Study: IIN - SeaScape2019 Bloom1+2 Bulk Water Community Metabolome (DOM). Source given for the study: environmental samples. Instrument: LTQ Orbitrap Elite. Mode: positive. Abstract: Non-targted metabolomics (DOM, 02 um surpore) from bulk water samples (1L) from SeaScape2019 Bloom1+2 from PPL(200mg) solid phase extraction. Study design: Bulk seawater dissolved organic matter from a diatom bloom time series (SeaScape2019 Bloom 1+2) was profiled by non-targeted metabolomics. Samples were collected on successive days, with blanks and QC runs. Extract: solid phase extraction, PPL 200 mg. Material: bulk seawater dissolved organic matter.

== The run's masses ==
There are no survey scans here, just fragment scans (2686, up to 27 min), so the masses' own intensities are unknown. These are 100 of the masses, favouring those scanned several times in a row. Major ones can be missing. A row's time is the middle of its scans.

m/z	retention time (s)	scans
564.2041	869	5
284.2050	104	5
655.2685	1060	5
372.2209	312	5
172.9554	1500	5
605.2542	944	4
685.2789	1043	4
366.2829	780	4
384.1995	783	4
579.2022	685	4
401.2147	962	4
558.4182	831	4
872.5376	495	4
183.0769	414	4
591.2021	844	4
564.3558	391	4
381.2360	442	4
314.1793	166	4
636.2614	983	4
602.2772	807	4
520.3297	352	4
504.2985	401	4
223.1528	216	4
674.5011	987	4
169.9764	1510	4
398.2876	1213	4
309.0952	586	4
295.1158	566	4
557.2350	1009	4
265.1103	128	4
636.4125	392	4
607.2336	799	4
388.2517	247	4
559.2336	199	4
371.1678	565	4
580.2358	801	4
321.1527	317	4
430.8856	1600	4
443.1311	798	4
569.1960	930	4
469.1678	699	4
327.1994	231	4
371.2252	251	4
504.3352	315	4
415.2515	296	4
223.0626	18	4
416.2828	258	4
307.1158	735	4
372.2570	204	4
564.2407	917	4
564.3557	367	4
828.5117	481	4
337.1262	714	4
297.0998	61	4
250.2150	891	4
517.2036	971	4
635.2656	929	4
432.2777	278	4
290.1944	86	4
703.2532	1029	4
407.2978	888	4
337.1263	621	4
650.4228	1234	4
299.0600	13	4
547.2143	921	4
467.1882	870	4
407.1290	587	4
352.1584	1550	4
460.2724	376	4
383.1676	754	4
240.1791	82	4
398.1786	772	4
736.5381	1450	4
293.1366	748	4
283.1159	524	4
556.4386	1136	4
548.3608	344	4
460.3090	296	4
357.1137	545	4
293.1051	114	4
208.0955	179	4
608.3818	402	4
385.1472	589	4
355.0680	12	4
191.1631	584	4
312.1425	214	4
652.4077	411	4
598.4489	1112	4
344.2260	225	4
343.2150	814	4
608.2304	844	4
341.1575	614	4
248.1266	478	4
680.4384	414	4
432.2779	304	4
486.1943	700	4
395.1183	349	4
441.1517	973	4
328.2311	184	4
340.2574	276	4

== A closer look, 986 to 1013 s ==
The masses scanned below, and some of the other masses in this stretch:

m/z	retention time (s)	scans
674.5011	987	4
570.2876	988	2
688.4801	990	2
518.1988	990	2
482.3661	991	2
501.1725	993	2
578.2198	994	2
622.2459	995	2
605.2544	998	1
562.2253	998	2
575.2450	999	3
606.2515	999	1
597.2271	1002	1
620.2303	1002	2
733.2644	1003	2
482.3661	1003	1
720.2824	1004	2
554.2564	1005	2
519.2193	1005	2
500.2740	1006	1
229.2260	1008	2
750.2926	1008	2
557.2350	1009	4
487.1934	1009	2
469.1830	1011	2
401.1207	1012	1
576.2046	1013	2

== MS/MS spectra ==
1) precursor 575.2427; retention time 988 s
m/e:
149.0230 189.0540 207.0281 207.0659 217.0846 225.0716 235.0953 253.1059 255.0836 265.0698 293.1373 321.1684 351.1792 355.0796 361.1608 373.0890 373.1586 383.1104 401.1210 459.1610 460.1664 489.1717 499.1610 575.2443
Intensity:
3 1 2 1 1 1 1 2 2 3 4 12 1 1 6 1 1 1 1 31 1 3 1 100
Likely formula C28H40O11 ([M+Na]+, ion C28H40NaO11+).
Annotated peaks:
  149.0230 = C8H5O3+
  189.0540 = C11H9O3+
  207.0281 = C10H7O5+
  253.1059 = C13H17O5+
  255.0836 = C10H16NaO6+
  265.0698 = C13H13O6+
  293.1373 = C16H21O5+
  321.1684 = C18H25O5+
  361.1608 = C18H26NaO6+
  373.0890 = C17H18NaO8+
  459.1610 = C22H28NaO9+
  489.1717 = C23H30NaO10+ (loss of C5H10O)
  575.2443 = C28H40NaO11+ precursor

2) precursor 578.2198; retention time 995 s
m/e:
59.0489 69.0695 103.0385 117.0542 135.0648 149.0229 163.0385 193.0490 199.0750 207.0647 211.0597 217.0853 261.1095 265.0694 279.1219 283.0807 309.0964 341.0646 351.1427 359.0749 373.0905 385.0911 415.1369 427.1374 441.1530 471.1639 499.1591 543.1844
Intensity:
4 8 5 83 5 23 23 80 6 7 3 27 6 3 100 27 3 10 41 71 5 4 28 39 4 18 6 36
Likely formula C28H32O12 ([M+NH4]+, ion C28H36NO12+).
Annotated peaks:
  59.0489 = C3H7O+
  69.0695 = C5H9+
  103.0385 = C4H7O3+
  117.0542 = C5H9O3+
  135.0648 = C5H11O4+
  149.0229 = C8H5O3+
  163.0385 = C9H7O3+
  193.0490 = C10H9O4+
  199.0750 = C13H11O2+
  207.0647 = C11H11O4+
  217.0853 = C13H13O3+
  279.1219 = C15H19O5+
  283.0807 = C13H15O7+
  341.0646 = C18H13O7+
  351.1427 = C18H23O7+
  359.0749 = C18H15O8+
  373.0905 = C19H17O8+
  415.1369 = C22H23O8+
  427.1374 = C23H23O8+
  471.1639 = C25H27O9+
  499.1591 = C26H27O10+
  543.1844 = C28H31O11+ (loss of H2O + NH3)

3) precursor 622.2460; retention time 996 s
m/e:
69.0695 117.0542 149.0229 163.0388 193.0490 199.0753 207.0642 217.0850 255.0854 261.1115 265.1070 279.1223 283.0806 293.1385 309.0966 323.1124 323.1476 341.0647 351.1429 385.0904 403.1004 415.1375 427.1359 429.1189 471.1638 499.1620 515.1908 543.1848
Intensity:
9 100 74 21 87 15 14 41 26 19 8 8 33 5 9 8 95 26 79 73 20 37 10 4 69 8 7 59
Likely formula C30H36O13 ([M+NH4]+, ion C30H40NO13+). Class: Carboxylic acids and derivatives.
Annotated peaks:
  69.0695 = C5H9+
  117.0542 = C5H9O3+
  149.0229 = C8H5O3+
  163.0388 = C9H7O3+
  193.0490 = C10H9O4+
  199.0753 = C13H11O2+
  207.0642 = C11H11O4+
  217.0850 = C13H13O3+
  255.0854 = C12H15O6+
  261.1115 = C15H17O4+
  265.1070 = C14H17O5+
  279.1223 = C15H19O5+
  283.0806 = C13H15O7+
  309.0966 = C15H17O7+
  323.1476 = C17H23O6+
  341.0647 = C18H13O7+
  351.1429 = C18H23O7+
  385.0904 = C20H17O8+
  403.1004 = C20H19O9+
  415.1375 = C22H23O8+
  427.1359 = C23H23O8+
  471.1638 = C25H27O9+
  543.1848 = C28H31O11+

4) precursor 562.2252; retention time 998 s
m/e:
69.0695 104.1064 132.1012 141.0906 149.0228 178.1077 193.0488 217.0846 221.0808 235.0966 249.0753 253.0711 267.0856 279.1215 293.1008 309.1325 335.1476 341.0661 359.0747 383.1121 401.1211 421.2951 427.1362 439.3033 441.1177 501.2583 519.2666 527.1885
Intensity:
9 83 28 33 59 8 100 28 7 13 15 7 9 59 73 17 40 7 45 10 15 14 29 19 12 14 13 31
Ion formula probably C28H36NO11+.
Annotated peaks:
  69.0695 = C5H9+
  141.0906 = C8H13O2+
  149.0228 = C8H5O3+
  178.1077 = C7H16NO4+
  193.0488 = C10H9O4+
  217.0846 = C13H13O3+
  221.0808 = C12H13O4+
  249.0753 = C13H13O5+
  267.0856 = C13H15O6+
  279.1215 = C15H19O5+
  293.1008 = C15H17O6+
  309.1325 = C16H21O6+
  335.1476 = C18H23O6+
  359.0747 = C18H15O8+
  383.1121 = C21H19O7+
  401.1211 = C21H21O8+
  427.1362 = C23H23O8+
  527.1885 = C28H31O10+ (loss of H2O + NH3)

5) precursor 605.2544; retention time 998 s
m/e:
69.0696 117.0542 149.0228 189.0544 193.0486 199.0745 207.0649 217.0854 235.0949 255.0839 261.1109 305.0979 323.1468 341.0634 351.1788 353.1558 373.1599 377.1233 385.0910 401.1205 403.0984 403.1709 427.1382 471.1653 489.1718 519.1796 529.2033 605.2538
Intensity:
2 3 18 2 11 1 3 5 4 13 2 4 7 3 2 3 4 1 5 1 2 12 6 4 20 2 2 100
Likely formula C29H42O12 ([M+Na]+, ion C29H42NaO12+).
Annotated peaks:
  69.0696 = C5H9+
  117.0542 = C5H9O3+
  149.0228 = C8H5O3+
  189.0544 = C11H9O3+
  193.0486 = C10H9O4+
  199.0745 = C13H11O2+
  207.0649 = C11H11O4+
  217.0854 = C13H13O3+
  235.0949 = C13H15O4+
  255.0839 = C10H16NaO6+
  261.1109 = C15H17O4+
  305.0979 = C14H18NaO6+
  323.1468 = C17H23O6+
  351.1788 = C19H27O6+
  353.1558 = C16H26NaO7+
  373.1599 = C19H26NaO6+
  403.0984 = C18H20NaO9+
  403.1709 = C20H28NaO7+
  489.1718 = C23H30NaO10+
  605.2538 = C29H42NaO12+ precursor

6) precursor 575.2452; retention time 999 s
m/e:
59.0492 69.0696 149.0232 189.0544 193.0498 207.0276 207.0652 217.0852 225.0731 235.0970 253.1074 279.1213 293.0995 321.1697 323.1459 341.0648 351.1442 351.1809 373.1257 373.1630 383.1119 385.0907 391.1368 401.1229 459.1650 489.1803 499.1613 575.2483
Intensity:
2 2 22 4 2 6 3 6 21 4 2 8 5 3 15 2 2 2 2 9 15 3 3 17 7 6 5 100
Ion formula probably C30H39O11+. This ion alone may not settle the call.

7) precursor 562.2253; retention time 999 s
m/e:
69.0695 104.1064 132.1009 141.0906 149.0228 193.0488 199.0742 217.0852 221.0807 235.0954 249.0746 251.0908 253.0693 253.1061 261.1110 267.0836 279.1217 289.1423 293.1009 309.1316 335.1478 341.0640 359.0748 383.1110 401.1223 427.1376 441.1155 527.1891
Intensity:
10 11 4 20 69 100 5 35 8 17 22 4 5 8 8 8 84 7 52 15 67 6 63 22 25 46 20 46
Likely formula C28H32O11 ([M+NH4]+, ion C28H36NO11+).
Annotated peaks:
  69.0695 = C5H9+
  141.0906 = C8H13O2+
  149.0228 = C8H5O3+
  193.0488 = C10H9O4+
  199.0742 = C13H11O2+
  217.0852 = C13H13O3+
  221.0807 = C12H13O4+
  235.0954 = C13H15O4+
  249.0746 = C13H13O5+
  253.0693 = C12H13O6+
  253.1061 = C13H17O5+
  261.1110 = C15H17O4+
  279.1217 = C15H19O5+
  289.1423 = C17H21O4+
  293.1009 = C15H17O6+
  309.1316 = C16H21O6+
  335.1478 = C18H23O6+
  341.0640 = C18H13O7+
  359.0748 = C18H15O8+
  383.1110 = C21H19O7+
  401.1223 = C21H21O8+
  427.1376 = C23H23O8+
  527.1891 = C28H31O10+ (loss of H2O + NH3)

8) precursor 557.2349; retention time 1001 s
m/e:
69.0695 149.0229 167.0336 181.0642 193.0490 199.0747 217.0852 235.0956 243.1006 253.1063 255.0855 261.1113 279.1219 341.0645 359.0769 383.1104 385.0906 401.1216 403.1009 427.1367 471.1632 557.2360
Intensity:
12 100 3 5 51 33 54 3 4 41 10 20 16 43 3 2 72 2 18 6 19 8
Ion formula probably C30H37O10+.
Annotated peaks:
  69.0695 = C5H9+
  149.0229 = C8H5O3+
  181.0642 = C13H9O+
  193.0490 = C10H9O4+
  199.0747 = C13H11O2+
  217.0852 = C13H13O3+
  253.1063 = C13H17O5+
  255.0855 = C12H15O6+
  261.1113 = C15H17O4+
  279.1219 = C15H19O5+
  341.0645 = C18H13O7+
  385.0906 = C20H17O8+
  403.1009 = C20H19O9+
  427.1367 = C23H23O8+
  471.1632 = C25H27O9+ (loss of C5H10O)
  557.2360 = C30H37O10+ precursor

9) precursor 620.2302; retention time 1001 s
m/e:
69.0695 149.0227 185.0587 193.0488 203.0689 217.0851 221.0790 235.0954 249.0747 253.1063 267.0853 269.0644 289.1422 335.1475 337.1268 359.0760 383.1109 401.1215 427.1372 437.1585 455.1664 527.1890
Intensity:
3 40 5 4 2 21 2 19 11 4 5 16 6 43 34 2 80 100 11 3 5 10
Likely formula C30H34O13 ([M+NH4]+, ion C30H38NO13+).
Annotated peaks:
  149.0227 = C8H5O3+
  185.0587 = C12H9O2+
  193.0488 = C10H9O4+
  217.0851 = C13H13O3+
  235.0954 = C13H15O4+
  249.0747 = C13H13O5+
  253.1063 = C13H17O5+
  267.0853 = C13H15O6+
  269.0644 = C12H13O7+
  289.1422 = C17H21O4+
  335.1475 = C18H23O6+
  337.1268 = C17H21O7+
  383.1109 = C21H19O7+
  401.1215 = C21H21O8+
  427.1372 = C23H23O8+
  527.1890 = C28H31O10+ (loss of C2H7NO3)

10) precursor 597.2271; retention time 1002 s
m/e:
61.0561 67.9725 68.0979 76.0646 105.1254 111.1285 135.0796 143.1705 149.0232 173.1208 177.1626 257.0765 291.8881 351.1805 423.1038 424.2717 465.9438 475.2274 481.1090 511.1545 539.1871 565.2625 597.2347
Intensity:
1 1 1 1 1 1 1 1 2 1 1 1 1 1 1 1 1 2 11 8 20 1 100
This mass peaks at the same time as that of scan 1, and the two masses fit one molecule, C28H40O11, as [M+Na]+ there and [M+2Na-H]+ here. From this scan alone: No formula scored well. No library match.

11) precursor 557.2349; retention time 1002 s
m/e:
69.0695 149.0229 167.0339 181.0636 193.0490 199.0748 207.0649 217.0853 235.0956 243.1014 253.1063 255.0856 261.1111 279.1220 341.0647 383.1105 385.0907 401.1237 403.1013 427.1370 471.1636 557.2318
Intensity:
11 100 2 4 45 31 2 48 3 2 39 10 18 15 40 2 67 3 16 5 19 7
Ion formula probably C30H37O10+.
Annotated peaks:
  69.0695 = C5H9+
  149.0229 = C8H5O3+
  181.0636 = C13H9O+
  193.0490 = C10H9O4+
  199.0748 = C13H11O2+
  217.0853 = C13H13O3+
  253.1063 = C13H17O5+
  255.0856 = C12H15O6+
  261.1111 = C15H17O4+
  279.1220 = C15H19O5+
  341.0647 = C18H13O7+
  385.0907 = C20H17O8+
  403.1013 = C20H19O9+
  427.1370 = C23H23O8+
  471.1636 = C25H27O9+ (loss of C5H10O)
  557.2318 = C30H37O10+ precursor

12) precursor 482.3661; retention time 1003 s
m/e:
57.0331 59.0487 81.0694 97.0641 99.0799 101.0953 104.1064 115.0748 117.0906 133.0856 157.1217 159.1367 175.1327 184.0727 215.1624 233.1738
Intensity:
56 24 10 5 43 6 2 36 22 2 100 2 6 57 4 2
Fragments with one fitting formula: 157.1217 C9H17O2+, 117.0906 C6H13O2+, 115.0748 C6H11O2+, 101.0953 C6H13O+, 99.0799 C6H11O+, 97.0641 C6H9O+, 81.0694 C6H9+, 59.0487 C3H7O+, 57.0331 C3H5O+. No formula scored well. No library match.

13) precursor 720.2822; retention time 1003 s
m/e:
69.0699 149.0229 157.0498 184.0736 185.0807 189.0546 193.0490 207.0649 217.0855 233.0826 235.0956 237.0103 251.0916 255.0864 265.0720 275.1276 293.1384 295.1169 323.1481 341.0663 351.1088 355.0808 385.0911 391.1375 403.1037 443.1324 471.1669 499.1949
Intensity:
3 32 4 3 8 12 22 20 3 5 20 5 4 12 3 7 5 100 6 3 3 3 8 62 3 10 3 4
Likely formula C35H42O15 ([M+NH4]+, ion C35H46NO15+).
Annotated peaks:
  149.0229 = C8H5O3+
  185.0807 = C9H13O4+
  189.0546 = C11H9O3+
  193.0490 = C10H9O4+
  207.0649 = C11H11O4+
  235.0956 = C13H15O4+
  275.1276 = C16H19O4+
  295.1169 = C15H19O6+
  323.1481 = C17H23O6+
  385.0911 = C20H17O8+
  391.1375 = C20H23O8+
  443.1324 = C23H23O9+
  499.1949 = C27H31O9+

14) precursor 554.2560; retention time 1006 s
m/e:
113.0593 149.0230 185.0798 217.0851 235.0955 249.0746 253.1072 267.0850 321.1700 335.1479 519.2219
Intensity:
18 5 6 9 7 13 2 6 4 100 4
Likely formula C27H36O11 ([M+NH4]+, ion C27H40NO11+).
Annotated peaks:
  113.0593 = C6H9O2+
  149.0230 = C8H5O3+
  185.0798 = C9H13O4+
  217.0851 = C13H13O3+
  235.0955 = C13H15O4+
  249.0746 = C13H13O5+
  267.0850 = C13H15O6+
  335.1479 = C18H23O6+

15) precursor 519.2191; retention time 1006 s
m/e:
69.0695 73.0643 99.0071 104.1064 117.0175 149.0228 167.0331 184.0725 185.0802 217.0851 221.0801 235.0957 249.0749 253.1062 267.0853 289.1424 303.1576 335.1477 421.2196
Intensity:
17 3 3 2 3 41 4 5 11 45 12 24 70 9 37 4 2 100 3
Comes out with scan 14, and the two masses fit one molecule, C27H36O11, as [M+NH4]+ there and [M+H-H2O]+ here. Going by this scan only: Formula candidates: C27H35O10+, score 0.89. Under C27H35O10+: assigned product ions: 335.1477 C18H23O6+, 289.1424 C17H21O4+, 267.0853 C13H15O6+, 253.1062 C13H17O5+, 249.0749 C13H13O5+, 235.0957 C13H15O4+, 221.0801 C12H13O4+, 217.0851 C13H13O3+, 185.0802 C9H13O4+, 167.0331 C8H7O4+, 149.0228 C8H5O3+, 69.0695 C5H9+. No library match.

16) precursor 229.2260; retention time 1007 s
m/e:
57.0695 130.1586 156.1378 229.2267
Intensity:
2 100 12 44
Likely formula C13H28N2O ([M+H]+, ion C13H29N2O+).
Annotated peaks:
  130.1586 = C8H20N+ (loss of C5H9NO)
  156.1378 = C9H18NO+ (loss of C4H11N)
  229.2267 = C13H29N2O+ precursor
Possible structures for C13H28N2O [M+H]+ (probability):
  1,1,3-tributylurea, CCCCNC(=O)N(CCCC)CCCC (0.28)
  not listed (0.72)

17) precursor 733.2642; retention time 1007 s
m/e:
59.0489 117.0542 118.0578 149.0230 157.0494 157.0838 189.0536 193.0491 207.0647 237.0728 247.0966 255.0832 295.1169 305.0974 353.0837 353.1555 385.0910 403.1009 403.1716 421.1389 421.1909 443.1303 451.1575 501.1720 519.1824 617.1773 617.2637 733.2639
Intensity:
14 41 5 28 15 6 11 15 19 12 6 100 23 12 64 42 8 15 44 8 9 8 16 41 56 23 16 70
Likely formula C34H46O16 ([M+Na]+, ion C34H46NaO16+). Class: Carboxylic acids and derivatives.
Annotated peaks:
  59.0489 = C3H7O+
  117.0542 = C5H9O3+
  149.0230 = C8H5O3+
  157.0494 = C7H9O4+
  157.0838 = C6H14NaO3+
  189.0536 = C11H9O3+
  193.0491 = C10H9O4+
  207.0647 = C11H11O4+
  237.0728 = C10H14NaO5+
  255.0832 = C10H16NaO6+
  295.1169 = C15H19O6+
  353.0837 = C14H18NaO9+
  353.1555 = C16H26NaO7+
  385.0910 = C20H17O8+
  403.1009 = C20H19O9+
  403.1716 = C20H28NaO7+
  421.1909 = C15H33O13+
  443.1303 = C21H24NaO9+
  451.1575 = C22H27O10+
  501.1720 = C24H30NaO10+
  519.1824 = C24H32NaO11+
  733.2639 = C34H46NaO16+ precursor

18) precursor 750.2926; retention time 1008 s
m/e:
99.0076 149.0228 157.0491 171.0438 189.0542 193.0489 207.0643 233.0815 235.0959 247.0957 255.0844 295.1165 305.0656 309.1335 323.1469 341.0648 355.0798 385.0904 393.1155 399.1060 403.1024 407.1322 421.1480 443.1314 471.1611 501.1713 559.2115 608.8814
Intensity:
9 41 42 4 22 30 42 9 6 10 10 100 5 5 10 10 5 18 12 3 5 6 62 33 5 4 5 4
Ion formula probably C34H49NNaO16+. This ion alone may not settle the call.
Annotated peaks:
  99.0076 = C4H3O3+
  149.0228 = C8H5O3+
  157.0491 = C7H9O4+
  189.0542 = C11H9O3+
  193.0489 = C10H9O4+
  207.0643 = C11H11O4+
  235.0959 = C13H15O4+
  247.0957 = C14H15O4+
  295.1165 = C15H19O6+
  323.1469 = C17H23O6+
  341.0648 = C18H13O7+
  355.0798 = C19H15O7+
  385.0904 = C20H17O8+
  393.1155 = C19H21O9+
  407.1322 = C20H23O9+
  421.1480 = C21H25O9+
  443.1314 = C23H23O9+
  471.1611 = C23H28NaO9+
  559.2115 = C27H36NaO11+

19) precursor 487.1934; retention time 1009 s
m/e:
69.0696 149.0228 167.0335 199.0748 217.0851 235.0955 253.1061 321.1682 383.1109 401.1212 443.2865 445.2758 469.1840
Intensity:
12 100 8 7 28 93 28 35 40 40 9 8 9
The ion is C26H31O9+.
Annotated peaks:
  69.0696 = C5H9+
  149.0228 = C8H5O3+
  167.0335 = C8H7O4+
  199.0748 = C13H11O2+
  217.0851 = C13H13O3+
  235.0955 = C13H15O4+
  253.1061 = C13H17O5+
  321.1682 = C18H25O5+
  383.1109 = C21H19O7+
  401.1212 = C21H21O8+ (loss of C5H10O)
  469.1840 = C26H29O8+ (loss of H2O)

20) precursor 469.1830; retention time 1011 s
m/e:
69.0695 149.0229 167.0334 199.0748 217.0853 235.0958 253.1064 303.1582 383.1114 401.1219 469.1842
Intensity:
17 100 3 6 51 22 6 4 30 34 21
Ion formula probably C26H29O8+.
Annotated peaks:
  69.0695 = C5H9+
  149.0229 = C8H5O3+
  199.0748 = C13H11O2+
  217.0853 = C13H13O3+
  235.0958 = C13H15O4+
  253.1064 = C13H17O5+
  383.1114 = C21H19O7+ (loss of C5H10O)
  401.1219 = C21H21O8+ (loss of C5H8)
  469.1842 = C26H29O8+ precursor

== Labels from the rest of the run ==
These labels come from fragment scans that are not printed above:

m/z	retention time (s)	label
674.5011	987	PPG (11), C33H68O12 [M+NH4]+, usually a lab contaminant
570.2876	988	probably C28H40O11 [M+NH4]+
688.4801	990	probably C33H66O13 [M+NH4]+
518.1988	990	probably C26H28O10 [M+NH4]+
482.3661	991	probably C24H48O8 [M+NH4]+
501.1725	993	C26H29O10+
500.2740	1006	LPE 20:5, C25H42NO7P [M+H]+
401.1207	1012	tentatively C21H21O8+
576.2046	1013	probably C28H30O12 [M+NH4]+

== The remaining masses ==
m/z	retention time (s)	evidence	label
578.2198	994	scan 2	probably C28H32O12 [M+NH4]+
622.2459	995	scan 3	probably C30H36O13 [M+NH4]+
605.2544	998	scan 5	probably C29H42O12 [M+Na]+
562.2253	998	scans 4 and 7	probably C28H32O11 [M+NH4]+
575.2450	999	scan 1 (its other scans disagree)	probably C28H40O11 [M+Na]+
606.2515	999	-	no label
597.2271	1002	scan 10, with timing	probably [M+2Na-H]+ of the molecule that gives 575.2450 (C28H40O11)
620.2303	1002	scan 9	probably C30H34O13 [M+NH4]+
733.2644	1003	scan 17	probably C34H46O16 [M+Na]+
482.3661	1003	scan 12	no label
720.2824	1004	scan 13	probably C35H42O15 [M+NH4]+
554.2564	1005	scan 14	probably C27H36O11 [M+NH4]+
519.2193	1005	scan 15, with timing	probably [M+H-H2O]+ of the molecule that gives 554.2564 (C27H36O11)
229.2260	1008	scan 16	probably C13H28N2O [M+H]+
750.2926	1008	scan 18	tentatively C34H49NNaO16+
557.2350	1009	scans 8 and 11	tentatively C30H37O10+
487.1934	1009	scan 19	C26H31O9+
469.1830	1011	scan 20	tentatively C26H29O8+

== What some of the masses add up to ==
- At 999 s, 2 masses probably come from one molecule, C28H40O11: 575.2450 [M+Na]+ and 597.2271 [M+2Na-H]+.
- At 1005 s, 2 masses probably come from one molecule, C27H36O11: 554.2564 [M+NH4]+ and 519.2193 [M+H-H2O]+.